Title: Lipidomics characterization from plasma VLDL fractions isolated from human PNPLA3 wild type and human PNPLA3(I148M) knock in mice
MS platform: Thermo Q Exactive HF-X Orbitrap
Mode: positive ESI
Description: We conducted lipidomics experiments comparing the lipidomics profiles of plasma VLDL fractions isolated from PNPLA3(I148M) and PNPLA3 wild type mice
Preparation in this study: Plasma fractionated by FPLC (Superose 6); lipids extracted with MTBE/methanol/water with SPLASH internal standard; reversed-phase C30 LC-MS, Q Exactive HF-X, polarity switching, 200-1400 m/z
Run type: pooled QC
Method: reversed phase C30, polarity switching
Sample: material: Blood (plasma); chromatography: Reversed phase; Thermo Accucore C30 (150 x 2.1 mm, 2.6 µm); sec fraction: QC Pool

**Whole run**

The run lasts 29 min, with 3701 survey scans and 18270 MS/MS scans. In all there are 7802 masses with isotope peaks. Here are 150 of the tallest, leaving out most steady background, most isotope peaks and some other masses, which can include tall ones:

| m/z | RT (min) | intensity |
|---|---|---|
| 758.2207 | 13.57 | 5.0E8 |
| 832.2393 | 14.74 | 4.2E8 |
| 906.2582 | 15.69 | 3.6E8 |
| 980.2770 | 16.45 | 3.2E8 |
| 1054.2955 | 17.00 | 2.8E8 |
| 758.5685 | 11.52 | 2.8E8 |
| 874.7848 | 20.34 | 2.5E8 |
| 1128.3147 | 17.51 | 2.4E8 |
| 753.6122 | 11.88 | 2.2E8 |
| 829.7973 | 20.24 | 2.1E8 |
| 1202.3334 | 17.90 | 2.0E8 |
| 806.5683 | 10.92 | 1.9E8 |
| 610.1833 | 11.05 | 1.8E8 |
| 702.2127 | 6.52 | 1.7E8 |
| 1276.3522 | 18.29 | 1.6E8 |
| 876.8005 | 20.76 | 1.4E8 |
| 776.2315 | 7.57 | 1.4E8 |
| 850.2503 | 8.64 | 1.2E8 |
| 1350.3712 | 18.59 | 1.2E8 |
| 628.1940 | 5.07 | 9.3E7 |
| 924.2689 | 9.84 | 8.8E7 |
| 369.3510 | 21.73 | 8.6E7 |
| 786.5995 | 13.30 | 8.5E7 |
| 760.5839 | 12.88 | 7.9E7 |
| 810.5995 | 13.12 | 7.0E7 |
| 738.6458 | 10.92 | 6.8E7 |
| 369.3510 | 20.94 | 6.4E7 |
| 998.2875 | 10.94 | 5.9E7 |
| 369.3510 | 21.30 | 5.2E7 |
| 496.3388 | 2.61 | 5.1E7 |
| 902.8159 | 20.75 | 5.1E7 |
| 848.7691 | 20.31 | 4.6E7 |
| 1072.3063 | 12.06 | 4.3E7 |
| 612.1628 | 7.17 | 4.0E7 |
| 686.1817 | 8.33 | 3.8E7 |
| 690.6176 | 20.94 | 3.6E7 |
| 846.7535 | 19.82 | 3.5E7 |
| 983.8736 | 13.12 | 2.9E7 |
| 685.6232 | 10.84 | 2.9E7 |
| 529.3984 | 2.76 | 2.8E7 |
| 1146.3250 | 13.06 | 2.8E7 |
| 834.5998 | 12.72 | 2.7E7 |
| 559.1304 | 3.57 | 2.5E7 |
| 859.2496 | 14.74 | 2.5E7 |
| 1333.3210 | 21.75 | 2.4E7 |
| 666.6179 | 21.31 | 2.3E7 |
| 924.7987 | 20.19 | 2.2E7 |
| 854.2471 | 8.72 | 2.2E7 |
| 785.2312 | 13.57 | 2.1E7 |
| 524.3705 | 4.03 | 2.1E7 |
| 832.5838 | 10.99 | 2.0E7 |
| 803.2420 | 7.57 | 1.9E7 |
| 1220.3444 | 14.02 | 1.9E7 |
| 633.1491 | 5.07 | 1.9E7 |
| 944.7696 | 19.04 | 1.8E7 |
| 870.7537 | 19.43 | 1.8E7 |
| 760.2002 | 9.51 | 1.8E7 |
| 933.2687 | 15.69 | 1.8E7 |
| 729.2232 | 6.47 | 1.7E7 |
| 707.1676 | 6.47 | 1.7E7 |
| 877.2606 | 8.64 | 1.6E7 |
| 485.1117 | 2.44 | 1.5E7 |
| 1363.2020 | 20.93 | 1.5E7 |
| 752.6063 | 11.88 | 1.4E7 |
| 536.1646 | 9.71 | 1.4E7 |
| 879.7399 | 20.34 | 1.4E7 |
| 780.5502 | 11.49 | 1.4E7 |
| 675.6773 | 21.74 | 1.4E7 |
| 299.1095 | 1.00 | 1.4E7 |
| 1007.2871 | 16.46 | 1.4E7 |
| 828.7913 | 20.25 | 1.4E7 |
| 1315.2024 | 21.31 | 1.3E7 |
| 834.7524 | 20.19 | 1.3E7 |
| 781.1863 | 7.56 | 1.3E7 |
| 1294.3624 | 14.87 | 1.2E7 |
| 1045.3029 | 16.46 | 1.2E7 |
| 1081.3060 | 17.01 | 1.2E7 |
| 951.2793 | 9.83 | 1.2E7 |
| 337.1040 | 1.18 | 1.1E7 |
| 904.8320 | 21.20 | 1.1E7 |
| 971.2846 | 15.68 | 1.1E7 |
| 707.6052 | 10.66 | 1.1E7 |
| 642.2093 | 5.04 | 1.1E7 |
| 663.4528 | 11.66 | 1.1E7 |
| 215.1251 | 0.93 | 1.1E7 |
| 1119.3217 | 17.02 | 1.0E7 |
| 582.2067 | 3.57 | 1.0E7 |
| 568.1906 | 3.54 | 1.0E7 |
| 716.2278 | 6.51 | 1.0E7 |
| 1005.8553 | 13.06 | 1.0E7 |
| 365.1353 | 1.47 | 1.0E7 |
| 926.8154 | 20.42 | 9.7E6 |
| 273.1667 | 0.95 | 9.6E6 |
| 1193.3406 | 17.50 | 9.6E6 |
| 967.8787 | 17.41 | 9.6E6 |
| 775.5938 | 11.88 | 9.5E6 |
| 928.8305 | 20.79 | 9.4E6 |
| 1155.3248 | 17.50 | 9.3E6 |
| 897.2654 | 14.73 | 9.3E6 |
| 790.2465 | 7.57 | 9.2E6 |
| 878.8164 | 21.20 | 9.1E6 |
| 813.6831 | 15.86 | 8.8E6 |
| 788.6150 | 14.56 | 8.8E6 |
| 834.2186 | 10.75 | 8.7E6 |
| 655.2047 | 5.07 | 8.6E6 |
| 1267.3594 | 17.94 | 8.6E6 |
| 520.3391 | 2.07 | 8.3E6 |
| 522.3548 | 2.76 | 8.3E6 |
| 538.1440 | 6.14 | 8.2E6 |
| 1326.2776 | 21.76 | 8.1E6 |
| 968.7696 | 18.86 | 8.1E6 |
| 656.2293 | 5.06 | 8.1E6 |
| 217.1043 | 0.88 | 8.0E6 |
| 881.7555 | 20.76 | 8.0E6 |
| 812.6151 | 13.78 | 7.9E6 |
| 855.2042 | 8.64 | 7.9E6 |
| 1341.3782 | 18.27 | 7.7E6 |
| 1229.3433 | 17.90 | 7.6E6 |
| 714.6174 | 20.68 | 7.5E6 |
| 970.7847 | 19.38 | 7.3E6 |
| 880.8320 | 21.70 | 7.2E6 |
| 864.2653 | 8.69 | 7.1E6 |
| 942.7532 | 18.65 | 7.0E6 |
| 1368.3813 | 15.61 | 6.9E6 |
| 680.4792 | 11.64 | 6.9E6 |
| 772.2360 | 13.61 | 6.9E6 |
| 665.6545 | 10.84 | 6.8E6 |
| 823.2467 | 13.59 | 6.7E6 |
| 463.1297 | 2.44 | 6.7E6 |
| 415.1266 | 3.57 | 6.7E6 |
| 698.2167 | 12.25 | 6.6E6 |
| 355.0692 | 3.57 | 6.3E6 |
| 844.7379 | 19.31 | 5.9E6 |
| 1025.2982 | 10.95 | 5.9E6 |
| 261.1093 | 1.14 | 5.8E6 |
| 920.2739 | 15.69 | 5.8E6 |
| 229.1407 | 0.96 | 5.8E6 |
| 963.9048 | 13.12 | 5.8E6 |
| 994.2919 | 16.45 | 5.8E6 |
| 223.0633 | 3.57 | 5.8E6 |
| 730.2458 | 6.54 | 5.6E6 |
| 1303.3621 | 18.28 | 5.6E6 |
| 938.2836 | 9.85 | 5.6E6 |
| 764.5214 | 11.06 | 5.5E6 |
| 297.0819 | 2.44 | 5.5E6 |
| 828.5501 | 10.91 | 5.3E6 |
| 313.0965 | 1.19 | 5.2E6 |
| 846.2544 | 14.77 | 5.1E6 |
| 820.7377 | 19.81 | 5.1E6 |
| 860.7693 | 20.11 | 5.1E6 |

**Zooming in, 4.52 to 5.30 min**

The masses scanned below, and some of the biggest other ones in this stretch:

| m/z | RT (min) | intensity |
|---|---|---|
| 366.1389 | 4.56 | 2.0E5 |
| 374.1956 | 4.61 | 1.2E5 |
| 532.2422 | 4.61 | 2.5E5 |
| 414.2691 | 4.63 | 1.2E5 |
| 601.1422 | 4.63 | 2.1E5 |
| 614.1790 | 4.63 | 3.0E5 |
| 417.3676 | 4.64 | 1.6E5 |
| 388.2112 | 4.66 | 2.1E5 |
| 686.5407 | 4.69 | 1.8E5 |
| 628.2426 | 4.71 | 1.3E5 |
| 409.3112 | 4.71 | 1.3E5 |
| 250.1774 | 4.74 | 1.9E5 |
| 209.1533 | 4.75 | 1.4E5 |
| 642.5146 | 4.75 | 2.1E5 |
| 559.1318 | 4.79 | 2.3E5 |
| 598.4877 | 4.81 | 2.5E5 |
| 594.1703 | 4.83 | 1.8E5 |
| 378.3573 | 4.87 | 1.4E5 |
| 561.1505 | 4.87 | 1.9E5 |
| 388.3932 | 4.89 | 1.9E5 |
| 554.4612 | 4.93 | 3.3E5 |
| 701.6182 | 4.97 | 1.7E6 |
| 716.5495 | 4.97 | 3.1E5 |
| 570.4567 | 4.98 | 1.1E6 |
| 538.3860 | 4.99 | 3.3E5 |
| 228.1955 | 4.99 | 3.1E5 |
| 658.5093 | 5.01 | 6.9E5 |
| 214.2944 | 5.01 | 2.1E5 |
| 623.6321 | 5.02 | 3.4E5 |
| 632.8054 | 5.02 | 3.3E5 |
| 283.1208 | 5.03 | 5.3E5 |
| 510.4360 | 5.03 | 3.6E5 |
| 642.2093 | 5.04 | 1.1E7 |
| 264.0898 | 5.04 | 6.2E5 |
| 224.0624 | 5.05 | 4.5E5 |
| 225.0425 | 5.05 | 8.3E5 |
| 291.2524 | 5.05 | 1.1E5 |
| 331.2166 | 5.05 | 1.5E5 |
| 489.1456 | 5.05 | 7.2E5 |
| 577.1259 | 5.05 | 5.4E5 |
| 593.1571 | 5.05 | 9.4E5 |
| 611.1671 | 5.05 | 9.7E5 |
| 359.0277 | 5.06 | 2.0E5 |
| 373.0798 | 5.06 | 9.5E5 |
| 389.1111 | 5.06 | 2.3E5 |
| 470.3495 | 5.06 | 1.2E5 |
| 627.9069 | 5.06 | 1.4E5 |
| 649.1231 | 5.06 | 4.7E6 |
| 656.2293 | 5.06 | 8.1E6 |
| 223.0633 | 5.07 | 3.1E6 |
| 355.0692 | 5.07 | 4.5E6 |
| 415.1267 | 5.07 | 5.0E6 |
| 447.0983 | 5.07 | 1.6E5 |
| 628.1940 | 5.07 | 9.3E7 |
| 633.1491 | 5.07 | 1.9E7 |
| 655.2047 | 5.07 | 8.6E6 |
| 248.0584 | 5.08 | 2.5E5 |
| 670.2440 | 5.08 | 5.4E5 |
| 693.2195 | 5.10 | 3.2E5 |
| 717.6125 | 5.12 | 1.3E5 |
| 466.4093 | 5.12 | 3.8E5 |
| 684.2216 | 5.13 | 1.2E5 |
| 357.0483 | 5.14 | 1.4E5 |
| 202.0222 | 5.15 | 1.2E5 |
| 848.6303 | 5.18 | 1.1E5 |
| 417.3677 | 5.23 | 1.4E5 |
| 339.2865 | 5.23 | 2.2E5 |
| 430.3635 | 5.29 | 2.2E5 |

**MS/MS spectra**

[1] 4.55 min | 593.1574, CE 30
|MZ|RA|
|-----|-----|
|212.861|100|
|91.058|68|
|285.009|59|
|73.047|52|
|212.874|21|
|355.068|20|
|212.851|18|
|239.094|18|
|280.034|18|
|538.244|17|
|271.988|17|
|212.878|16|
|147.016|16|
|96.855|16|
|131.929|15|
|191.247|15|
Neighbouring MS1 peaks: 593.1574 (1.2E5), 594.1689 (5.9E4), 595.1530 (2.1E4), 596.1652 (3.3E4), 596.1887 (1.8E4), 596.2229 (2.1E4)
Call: Likely siloxane background ion. A better scan would help confirm this. Estimated probability 0.93.

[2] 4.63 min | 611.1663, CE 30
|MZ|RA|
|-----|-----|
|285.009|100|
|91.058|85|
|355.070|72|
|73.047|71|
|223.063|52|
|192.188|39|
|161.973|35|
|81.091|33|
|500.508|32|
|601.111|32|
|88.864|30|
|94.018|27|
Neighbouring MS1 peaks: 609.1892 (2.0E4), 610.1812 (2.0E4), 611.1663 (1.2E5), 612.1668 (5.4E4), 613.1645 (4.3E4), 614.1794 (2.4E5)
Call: Likely siloxane background ion. A better scan would help confirm this. Estimated probability 0.93.

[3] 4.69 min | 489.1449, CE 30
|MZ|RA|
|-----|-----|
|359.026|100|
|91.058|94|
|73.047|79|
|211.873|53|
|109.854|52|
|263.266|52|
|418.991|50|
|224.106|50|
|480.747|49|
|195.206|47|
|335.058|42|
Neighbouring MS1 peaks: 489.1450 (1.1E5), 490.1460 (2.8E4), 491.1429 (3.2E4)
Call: Likely siloxane background ion. A better scan would help confirm this. Estimated probability 0.93.

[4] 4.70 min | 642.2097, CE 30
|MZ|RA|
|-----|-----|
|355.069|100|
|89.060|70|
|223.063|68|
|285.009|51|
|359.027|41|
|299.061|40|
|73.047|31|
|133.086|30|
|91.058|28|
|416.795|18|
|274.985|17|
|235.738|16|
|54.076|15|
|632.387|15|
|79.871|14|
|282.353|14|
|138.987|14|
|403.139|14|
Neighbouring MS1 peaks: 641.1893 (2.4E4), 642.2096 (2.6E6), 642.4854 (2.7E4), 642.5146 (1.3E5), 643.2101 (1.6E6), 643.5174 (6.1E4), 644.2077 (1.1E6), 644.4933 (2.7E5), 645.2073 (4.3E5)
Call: Likely siloxane background ion. A better scan would help confirm this. Estimated probability 0.93.

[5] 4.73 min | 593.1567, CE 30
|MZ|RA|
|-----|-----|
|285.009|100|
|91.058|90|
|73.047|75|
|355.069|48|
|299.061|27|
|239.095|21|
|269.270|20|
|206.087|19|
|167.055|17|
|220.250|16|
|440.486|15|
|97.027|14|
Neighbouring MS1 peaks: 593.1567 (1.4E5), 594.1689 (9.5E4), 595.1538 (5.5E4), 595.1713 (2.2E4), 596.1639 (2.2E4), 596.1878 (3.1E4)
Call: Likely siloxane background ion. Estimated probability 0.95.

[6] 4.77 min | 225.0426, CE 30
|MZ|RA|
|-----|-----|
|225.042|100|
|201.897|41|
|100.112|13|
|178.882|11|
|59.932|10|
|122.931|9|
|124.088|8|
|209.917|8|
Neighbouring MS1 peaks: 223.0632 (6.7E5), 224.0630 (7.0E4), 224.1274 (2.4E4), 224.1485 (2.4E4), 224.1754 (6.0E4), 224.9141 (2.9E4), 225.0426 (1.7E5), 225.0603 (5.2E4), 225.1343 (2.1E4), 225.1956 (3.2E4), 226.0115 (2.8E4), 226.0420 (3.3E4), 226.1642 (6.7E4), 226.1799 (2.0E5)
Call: Likely inorganic or metal-containing ion. Estimated probability 0.65.

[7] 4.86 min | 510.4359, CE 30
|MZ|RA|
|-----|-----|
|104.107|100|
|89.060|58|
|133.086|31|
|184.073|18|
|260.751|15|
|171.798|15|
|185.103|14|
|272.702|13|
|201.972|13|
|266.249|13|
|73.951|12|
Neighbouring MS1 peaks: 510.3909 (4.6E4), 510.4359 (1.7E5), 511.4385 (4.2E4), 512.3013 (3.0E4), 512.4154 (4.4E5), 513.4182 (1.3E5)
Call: Composition C27H60NO7+; not identified further. A better scan would help confirm this. Estimated probability 0.94.

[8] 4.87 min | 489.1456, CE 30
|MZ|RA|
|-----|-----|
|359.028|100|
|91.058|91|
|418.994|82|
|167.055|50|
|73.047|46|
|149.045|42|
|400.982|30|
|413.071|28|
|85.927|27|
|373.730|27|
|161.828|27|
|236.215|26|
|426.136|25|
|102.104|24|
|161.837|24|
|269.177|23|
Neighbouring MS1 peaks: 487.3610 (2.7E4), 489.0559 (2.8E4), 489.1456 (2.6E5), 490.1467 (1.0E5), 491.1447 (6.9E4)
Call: Likely siloxane background ion. Estimated probability 0.95.

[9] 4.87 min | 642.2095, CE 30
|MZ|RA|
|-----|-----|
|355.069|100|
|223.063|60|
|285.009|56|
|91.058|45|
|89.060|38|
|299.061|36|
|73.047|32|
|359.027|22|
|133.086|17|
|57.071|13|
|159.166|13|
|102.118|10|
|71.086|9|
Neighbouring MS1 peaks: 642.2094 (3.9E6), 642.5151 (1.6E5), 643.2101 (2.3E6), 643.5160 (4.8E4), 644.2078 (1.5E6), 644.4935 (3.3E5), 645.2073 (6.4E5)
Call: Likely siloxane background ion. Estimated probability 0.95.

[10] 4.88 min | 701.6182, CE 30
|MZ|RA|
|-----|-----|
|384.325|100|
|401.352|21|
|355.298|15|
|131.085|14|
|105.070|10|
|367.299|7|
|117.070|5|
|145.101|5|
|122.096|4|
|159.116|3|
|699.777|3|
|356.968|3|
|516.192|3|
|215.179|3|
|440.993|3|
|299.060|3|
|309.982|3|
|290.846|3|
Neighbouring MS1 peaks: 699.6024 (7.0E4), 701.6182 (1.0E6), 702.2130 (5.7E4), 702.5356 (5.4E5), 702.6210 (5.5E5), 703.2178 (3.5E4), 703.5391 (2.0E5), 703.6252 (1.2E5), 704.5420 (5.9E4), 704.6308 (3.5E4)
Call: Ion formula probably C44H81N2O4+. Estimated probability 0.67. Likely class: Fatty Acyls.
Peaks:
m/z 367.299 C26H39O+
m/z 145.101 C11H13+
m/z 131.085 C10H11+
m/z 122.096 C8H12N+
m/z 117.070 C9H9+
m/z 105.070 C8H9+
Possible structures for C44H80N2O4 [M+H]+ (probability):
CCCCCCC(O)CCCCCCCCCCC(=O)NCc1cccc(CNC(=O)CCCCCCCCCCC(O)CCCCCC)c1: 0.32
other: 0.68

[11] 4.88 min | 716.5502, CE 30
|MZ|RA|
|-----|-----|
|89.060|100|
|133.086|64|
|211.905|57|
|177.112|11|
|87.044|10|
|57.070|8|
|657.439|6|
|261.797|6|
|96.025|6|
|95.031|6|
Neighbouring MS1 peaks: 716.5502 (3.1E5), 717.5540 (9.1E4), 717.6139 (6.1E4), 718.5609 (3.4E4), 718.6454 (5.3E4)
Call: Tentatively CCCCCCCCCCCCCCOCCOCCOCCOCCOCCOCCOCCOCCOCCOCCOCCO or a related isomer (C36H74O12, [M+NH4]+). Estimated probability 0.51. Likely class: Organooxygen compounds.
Peaks:
m/z 177.112 C8H17O4+
m/z 133.086 C6H13O3+
m/z 89.060 C4H9O2+
m/z 87.044 C4H7O2+
m/z 57.070 C4H9+
Possible structures for C36H74O12 [M+NH4]+ (probability):
CCCCCCCCCCCCCCOCCOCCOCCOCCOCCOCCOCCOCCOCCOCCOCCO: 0.35
other: 0.65

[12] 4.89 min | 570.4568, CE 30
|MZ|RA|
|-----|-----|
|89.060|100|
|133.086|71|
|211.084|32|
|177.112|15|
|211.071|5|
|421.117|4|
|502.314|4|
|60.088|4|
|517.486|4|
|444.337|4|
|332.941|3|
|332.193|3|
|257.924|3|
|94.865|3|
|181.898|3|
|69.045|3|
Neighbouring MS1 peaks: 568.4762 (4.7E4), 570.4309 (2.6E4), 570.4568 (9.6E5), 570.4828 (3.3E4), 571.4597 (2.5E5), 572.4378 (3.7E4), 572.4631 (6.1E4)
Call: Likely formula C29H60O9 ([M+NH4]+, ion C29H64NO9+). Estimated probability 0.91. Likely class: Organooxygen compounds.
Peaks:
m/z 177.112 C8H17O4+
m/z 133.086 C6H13O3+
m/z 89.060 C4H9O2+
Possible structures for C29H60O9 [M+NH4]+ (probability):
CCCCCCCCCCCC(C)OCCOCCOCCOCCOCCOCCOCCOCCO: 0.26
CCCCCCCCCCCCCOCCOCCOCCOCCOCCOCCOCCOCCO: 0.14
CCCCCCCCCCC(CC)OCCOCCOCCOCCOCCOCCOCCOCCO (in silico): 0.04
CCCCCCC(CCCCCC)OCCOCCOCCOCCOCCOCCOCCOCCO (in silico): 0.03
other: 0.53

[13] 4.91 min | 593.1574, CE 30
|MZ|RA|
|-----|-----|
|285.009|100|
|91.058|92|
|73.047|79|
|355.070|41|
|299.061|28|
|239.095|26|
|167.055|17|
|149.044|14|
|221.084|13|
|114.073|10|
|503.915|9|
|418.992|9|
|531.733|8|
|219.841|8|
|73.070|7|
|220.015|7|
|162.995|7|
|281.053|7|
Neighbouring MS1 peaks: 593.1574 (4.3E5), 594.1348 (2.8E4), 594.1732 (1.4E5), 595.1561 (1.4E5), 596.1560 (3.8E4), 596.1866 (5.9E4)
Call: Likely siloxane background ion. Estimated probability 0.95.

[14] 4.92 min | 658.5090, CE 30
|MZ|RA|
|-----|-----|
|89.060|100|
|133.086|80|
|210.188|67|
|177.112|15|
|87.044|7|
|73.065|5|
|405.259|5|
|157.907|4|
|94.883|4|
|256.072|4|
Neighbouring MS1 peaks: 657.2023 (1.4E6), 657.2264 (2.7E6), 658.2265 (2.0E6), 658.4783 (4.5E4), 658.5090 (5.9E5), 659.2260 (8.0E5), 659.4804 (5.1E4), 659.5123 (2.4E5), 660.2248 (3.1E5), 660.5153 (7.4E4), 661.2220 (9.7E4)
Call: Likely formula C33H68O11 ([M+NH4]+, ion C33H72NO11+). Estimated probability 0.75. Likely class: Organooxygen compounds. The spectrum may be mixed.
Peaks:
m/z 177.112 C8H17O4+
m/z 133.086 C6H13O3+
m/z 89.060 C4H9O2+
m/z 87.044 C4H7O2+
m/z 73.065 C4H9O+
Possible structures for C33H68O11 [M+NH4]+ (probability):
C13-Alcohol-10-ethoxylate, CCCCCCCCCCCCCOCCOCCOCCOCCOCCOCCOCCOCCOCCOCCO: 0.15
CCCCCCCCCCCC(C)OCCOCCOCCOCCOCCOCCOCCOCCOCCOCCO: 0.15
CC(C)CCCCCCCCCCOCCOCCOCCOCCOCCOCCOCCOCCOCCOCCO: 0.05
other: 0.65

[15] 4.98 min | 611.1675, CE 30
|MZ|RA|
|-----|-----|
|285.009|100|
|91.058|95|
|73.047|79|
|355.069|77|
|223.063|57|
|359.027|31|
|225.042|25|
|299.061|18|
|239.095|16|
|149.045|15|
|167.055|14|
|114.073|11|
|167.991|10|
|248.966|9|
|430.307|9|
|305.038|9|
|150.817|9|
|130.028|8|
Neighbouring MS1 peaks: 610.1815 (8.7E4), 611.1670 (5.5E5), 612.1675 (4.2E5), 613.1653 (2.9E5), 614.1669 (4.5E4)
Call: Likely siloxane background ion. Estimated probability 0.95.

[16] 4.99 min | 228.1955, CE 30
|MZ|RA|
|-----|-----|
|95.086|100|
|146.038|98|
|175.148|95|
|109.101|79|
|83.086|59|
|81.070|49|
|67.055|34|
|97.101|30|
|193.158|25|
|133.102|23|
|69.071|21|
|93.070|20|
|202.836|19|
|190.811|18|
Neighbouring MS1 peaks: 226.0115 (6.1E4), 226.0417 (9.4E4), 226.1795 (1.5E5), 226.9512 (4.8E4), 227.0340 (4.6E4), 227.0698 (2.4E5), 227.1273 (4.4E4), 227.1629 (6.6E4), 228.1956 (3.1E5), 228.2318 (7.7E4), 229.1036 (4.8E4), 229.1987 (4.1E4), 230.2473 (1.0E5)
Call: Composition C13H26NO2+; not identified further. Estimated probability 1.00.
Peaks:
m/z 193.158 C13H21O+ loss of H2O + NH3
m/z 175.148 C13H19+ loss of 2 H2O + NH3
m/z 133.102 C10H13+
m/z 109.101 C8H13+
m/z 97.101 C7H13+
m/z 95.086 C7H11+
m/z 93.070 C7H9+
m/z 83.086 C6H11+
m/z 81.070 C6H9+
m/z 69.071 C5H9+
m/z 67.055 C5H7+

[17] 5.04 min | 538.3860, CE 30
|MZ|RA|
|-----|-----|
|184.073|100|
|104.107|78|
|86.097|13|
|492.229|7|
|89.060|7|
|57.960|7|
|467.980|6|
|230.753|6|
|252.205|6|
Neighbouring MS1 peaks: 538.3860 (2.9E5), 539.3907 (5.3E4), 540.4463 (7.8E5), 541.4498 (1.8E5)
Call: lysophosphatidylcholine; LPC 19:0; C27H56NO7P; [M+H]+.
Peaks:
m/z 184.073 C5H15NO4P+
m/z 104.107 C5H14NO+
m/z 86.097 C5H12N+

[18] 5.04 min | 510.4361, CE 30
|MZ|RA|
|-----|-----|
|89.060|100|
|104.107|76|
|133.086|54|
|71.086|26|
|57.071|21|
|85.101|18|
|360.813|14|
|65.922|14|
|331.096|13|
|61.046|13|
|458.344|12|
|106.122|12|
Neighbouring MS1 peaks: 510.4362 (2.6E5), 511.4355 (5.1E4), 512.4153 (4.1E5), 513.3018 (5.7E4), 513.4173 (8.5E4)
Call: Composition C27H60NO7+; not identified further. Estimated probability 0.96. Likely class: Organooxygen compounds.
Peaks:
m/z 85.101 C6H13+
m/z 71.086 C5H11+
m/z 57.071 C4H9+

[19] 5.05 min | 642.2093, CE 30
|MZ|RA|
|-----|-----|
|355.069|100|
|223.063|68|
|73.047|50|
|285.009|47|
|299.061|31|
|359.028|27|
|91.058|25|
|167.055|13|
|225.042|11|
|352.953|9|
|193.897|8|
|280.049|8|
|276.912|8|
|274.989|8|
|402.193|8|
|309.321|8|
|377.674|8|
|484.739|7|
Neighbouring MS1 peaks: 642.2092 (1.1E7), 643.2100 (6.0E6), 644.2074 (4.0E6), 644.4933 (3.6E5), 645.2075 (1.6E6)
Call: Likely siloxane background ion. Estimated probability 0.95.

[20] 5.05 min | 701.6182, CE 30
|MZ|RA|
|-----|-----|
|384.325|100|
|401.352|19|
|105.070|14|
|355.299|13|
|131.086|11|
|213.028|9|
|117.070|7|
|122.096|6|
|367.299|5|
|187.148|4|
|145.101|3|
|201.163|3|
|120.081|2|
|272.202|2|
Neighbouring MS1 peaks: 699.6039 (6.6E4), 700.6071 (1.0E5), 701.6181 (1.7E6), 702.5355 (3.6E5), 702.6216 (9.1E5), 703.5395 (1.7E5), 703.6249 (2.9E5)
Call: Ion formula probably C44H81N2O4+.

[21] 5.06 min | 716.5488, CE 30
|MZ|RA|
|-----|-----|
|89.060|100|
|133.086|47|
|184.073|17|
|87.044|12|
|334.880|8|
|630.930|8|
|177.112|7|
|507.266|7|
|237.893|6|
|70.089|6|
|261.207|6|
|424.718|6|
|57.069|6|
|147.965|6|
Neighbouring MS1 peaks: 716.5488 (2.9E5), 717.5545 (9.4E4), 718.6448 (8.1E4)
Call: Tentatively CCCCCCCCCCCCCCOCCOCCOCCOCCOCCOCCOCCOCCOCCOCCOCCO or a related isomer (C36H74O12, [M+NH4]+). Estimated probability 0.51. Likely class: Organooxygen compounds.
Peaks:
m/z 261.207 C14H29O4+
m/z 177.112 C8H17O4+
m/z 133.086 C6H13O3+
m/z 89.060 C4H9O2+
m/z 87.044 C4H7O2+
m/z 57.069 C4H9+
Possible structures for C36H74O12 [M+NH4]+ (probability):
CCCCCCCCCCCCCCOCCOCCOCCOCCOCCOCCOCCOCCOCCOCCOCCO: 0.36
other: 0.64

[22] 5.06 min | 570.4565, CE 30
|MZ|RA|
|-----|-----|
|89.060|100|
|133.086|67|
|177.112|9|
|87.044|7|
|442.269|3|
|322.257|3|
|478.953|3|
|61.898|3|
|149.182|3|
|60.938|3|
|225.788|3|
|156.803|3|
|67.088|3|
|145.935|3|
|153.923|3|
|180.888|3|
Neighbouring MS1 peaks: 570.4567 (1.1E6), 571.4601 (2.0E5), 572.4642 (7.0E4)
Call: Likely formula C29H60O9 ([M+NH4]+, ion C29H64NO9+). Estimated probability 0.93. Likely class: Organooxygen compounds.
Peaks:
m/z 177.112 C8H17O4+
m/z 133.086 C6H13O3+
m/z 89.060 C4H9O2+
m/z 87.044 C4H7O2+
Possible structures for C29H60O9 [M+NH4]+ (probability):
CCCCCCCCCCCC(C)OCCOCCOCCOCCOCCOCCOCCOCCO: 0.26
CCCCCCCCCCCCCOCCOCCOCCOCCOCCOCCOCCOCCO: 0.14
CCCCCCCCCCC(CC)OCCOCCOCCOCCOCCOCCOCCOCCO (in silico): 0.04
CCCCCCC(CCCCCC)OCCOCCOCCOCCOCCOCCOCCOCCO (in silico): 0.03
other: 0.53

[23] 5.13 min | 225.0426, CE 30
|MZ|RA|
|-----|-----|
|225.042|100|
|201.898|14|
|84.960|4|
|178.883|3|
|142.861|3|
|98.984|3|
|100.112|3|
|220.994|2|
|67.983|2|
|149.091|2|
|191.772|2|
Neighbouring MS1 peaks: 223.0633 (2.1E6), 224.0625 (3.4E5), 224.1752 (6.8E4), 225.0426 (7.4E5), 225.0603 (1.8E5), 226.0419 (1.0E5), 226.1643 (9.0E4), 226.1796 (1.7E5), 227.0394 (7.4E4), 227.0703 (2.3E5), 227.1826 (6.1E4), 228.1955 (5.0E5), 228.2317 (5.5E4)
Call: Likely inorganic or metal-containing ion. Estimated probability 0.65.

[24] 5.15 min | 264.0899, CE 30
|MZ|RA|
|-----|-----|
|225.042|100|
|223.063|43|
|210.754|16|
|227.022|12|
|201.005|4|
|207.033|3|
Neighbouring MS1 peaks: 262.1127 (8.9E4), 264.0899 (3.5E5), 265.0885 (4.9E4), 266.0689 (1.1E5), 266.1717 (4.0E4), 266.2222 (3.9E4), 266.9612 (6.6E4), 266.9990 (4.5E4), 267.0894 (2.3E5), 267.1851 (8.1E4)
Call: Likely siloxane background ion. Estimated probability 0.95.

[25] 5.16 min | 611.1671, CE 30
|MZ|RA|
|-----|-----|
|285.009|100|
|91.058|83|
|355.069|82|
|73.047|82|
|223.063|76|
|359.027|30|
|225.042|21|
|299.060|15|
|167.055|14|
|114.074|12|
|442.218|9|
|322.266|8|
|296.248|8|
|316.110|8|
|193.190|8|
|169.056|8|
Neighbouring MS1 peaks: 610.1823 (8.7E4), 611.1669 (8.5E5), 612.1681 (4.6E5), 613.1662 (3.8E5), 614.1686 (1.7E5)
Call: Likely siloxane background ion. Estimated probability 0.95.

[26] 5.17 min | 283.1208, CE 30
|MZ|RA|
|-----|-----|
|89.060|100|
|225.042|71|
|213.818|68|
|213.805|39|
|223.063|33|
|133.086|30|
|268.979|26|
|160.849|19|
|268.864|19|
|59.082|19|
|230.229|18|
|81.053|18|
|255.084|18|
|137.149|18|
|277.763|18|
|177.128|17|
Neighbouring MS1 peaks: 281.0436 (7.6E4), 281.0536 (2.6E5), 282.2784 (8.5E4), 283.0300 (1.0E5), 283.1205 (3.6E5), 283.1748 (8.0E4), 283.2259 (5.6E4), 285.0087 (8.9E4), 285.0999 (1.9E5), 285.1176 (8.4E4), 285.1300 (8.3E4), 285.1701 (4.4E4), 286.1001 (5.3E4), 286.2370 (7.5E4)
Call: Small ions: 133.086 C6H13O3+, 89.060 C4H9O2+.

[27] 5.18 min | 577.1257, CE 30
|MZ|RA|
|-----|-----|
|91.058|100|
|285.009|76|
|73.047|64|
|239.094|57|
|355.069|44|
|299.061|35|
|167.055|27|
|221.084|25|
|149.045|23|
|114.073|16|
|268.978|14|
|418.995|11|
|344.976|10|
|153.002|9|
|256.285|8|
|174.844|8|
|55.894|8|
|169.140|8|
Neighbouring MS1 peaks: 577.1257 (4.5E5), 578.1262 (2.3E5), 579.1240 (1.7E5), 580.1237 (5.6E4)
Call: Likely siloxane background ion. Estimated probability 0.95.

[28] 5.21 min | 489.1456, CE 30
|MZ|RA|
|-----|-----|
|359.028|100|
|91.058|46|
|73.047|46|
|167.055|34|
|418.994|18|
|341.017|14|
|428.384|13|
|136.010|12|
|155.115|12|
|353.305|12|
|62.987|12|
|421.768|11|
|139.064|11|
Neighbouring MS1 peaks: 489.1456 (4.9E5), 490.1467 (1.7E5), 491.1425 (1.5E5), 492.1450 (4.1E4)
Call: Likely siloxane background ion. Estimated probability 0.95.

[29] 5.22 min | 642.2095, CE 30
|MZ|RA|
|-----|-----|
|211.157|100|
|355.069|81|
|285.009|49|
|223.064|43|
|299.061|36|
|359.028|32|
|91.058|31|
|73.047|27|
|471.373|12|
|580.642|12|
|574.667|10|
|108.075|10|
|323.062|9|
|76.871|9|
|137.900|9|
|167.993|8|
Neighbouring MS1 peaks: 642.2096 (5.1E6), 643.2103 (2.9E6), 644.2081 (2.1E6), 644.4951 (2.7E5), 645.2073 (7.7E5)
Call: Likely siloxane background ion. A better scan would help confirm this. Estimated probability 0.93.

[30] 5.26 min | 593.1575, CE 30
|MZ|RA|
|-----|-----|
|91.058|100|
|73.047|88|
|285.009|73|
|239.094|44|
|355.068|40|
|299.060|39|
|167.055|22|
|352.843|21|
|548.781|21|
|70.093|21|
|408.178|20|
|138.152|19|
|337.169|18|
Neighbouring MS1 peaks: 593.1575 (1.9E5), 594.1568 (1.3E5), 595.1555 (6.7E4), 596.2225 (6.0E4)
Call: Likely siloxane background ion. Estimated probability 0.95.

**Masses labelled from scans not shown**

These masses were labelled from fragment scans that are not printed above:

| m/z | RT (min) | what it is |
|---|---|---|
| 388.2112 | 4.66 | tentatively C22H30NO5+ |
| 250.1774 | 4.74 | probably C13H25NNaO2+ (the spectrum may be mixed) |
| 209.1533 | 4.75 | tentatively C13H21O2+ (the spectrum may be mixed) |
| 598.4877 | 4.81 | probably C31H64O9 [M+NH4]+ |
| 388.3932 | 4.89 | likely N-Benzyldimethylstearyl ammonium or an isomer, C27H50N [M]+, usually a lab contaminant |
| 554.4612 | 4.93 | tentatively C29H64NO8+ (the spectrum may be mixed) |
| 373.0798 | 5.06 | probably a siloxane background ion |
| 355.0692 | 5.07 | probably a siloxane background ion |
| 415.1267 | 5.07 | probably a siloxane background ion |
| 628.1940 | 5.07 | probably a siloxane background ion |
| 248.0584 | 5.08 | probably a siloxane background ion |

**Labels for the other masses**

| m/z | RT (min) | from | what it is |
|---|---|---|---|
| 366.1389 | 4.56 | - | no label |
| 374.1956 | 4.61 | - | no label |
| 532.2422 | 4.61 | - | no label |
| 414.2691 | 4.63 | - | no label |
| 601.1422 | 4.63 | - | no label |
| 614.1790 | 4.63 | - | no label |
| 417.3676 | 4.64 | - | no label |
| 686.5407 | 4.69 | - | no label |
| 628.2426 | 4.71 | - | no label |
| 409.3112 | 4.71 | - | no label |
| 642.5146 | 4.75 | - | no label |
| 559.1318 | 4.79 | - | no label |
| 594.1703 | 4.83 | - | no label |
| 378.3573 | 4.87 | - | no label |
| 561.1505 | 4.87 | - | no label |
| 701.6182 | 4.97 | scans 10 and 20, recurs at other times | tentatively C44H81N2O4+ (perhaps background, or a peak's tail) |
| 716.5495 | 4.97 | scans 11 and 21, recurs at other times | tentatively CCCCCCCCCCCCCCOCCOCCOCCOCCOCCOCCOCCOCCOCCOCCOCCO or an isomer, C36H74O12 [M+NH4]+, usually a lab contaminant (perhaps background, or a peak's tail) |
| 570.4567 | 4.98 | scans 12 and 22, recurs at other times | probably C29H60O9 [M+NH4]+ (perhaps background, or a peak's tail) |
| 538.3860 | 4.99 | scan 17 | LPC 19:0, C27H56NO7P [M+H]+ |
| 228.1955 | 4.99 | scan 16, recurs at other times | C13H26NO2+ (perhaps background, or a peak's tail) |
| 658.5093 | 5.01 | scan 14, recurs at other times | probably C33H68O11 [M+NH4]+ (the spectrum may be mixed) (perhaps background, or a peak's tail) |
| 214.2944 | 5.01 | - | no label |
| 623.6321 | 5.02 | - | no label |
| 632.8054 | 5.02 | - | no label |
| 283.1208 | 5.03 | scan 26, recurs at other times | no label (perhaps background, or a peak's tail) |
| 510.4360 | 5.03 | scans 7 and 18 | probably C27H60NO7+ |
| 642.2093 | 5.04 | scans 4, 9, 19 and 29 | probably a siloxane background ion |
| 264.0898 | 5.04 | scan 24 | probably a siloxane background ion |
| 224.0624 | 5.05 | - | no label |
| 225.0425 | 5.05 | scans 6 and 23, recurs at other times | probably an inorganic or metal-containing ion (perhaps background, or a peak's tail) |
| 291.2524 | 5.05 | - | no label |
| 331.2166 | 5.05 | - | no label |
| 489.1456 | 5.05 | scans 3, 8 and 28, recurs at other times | probably a siloxane background ion (perhaps background, or a peak's tail) |
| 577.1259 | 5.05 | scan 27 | probably a siloxane background ion |
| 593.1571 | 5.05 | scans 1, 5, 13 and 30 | probably a siloxane background ion |
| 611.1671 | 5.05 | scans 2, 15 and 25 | probably a siloxane background ion |
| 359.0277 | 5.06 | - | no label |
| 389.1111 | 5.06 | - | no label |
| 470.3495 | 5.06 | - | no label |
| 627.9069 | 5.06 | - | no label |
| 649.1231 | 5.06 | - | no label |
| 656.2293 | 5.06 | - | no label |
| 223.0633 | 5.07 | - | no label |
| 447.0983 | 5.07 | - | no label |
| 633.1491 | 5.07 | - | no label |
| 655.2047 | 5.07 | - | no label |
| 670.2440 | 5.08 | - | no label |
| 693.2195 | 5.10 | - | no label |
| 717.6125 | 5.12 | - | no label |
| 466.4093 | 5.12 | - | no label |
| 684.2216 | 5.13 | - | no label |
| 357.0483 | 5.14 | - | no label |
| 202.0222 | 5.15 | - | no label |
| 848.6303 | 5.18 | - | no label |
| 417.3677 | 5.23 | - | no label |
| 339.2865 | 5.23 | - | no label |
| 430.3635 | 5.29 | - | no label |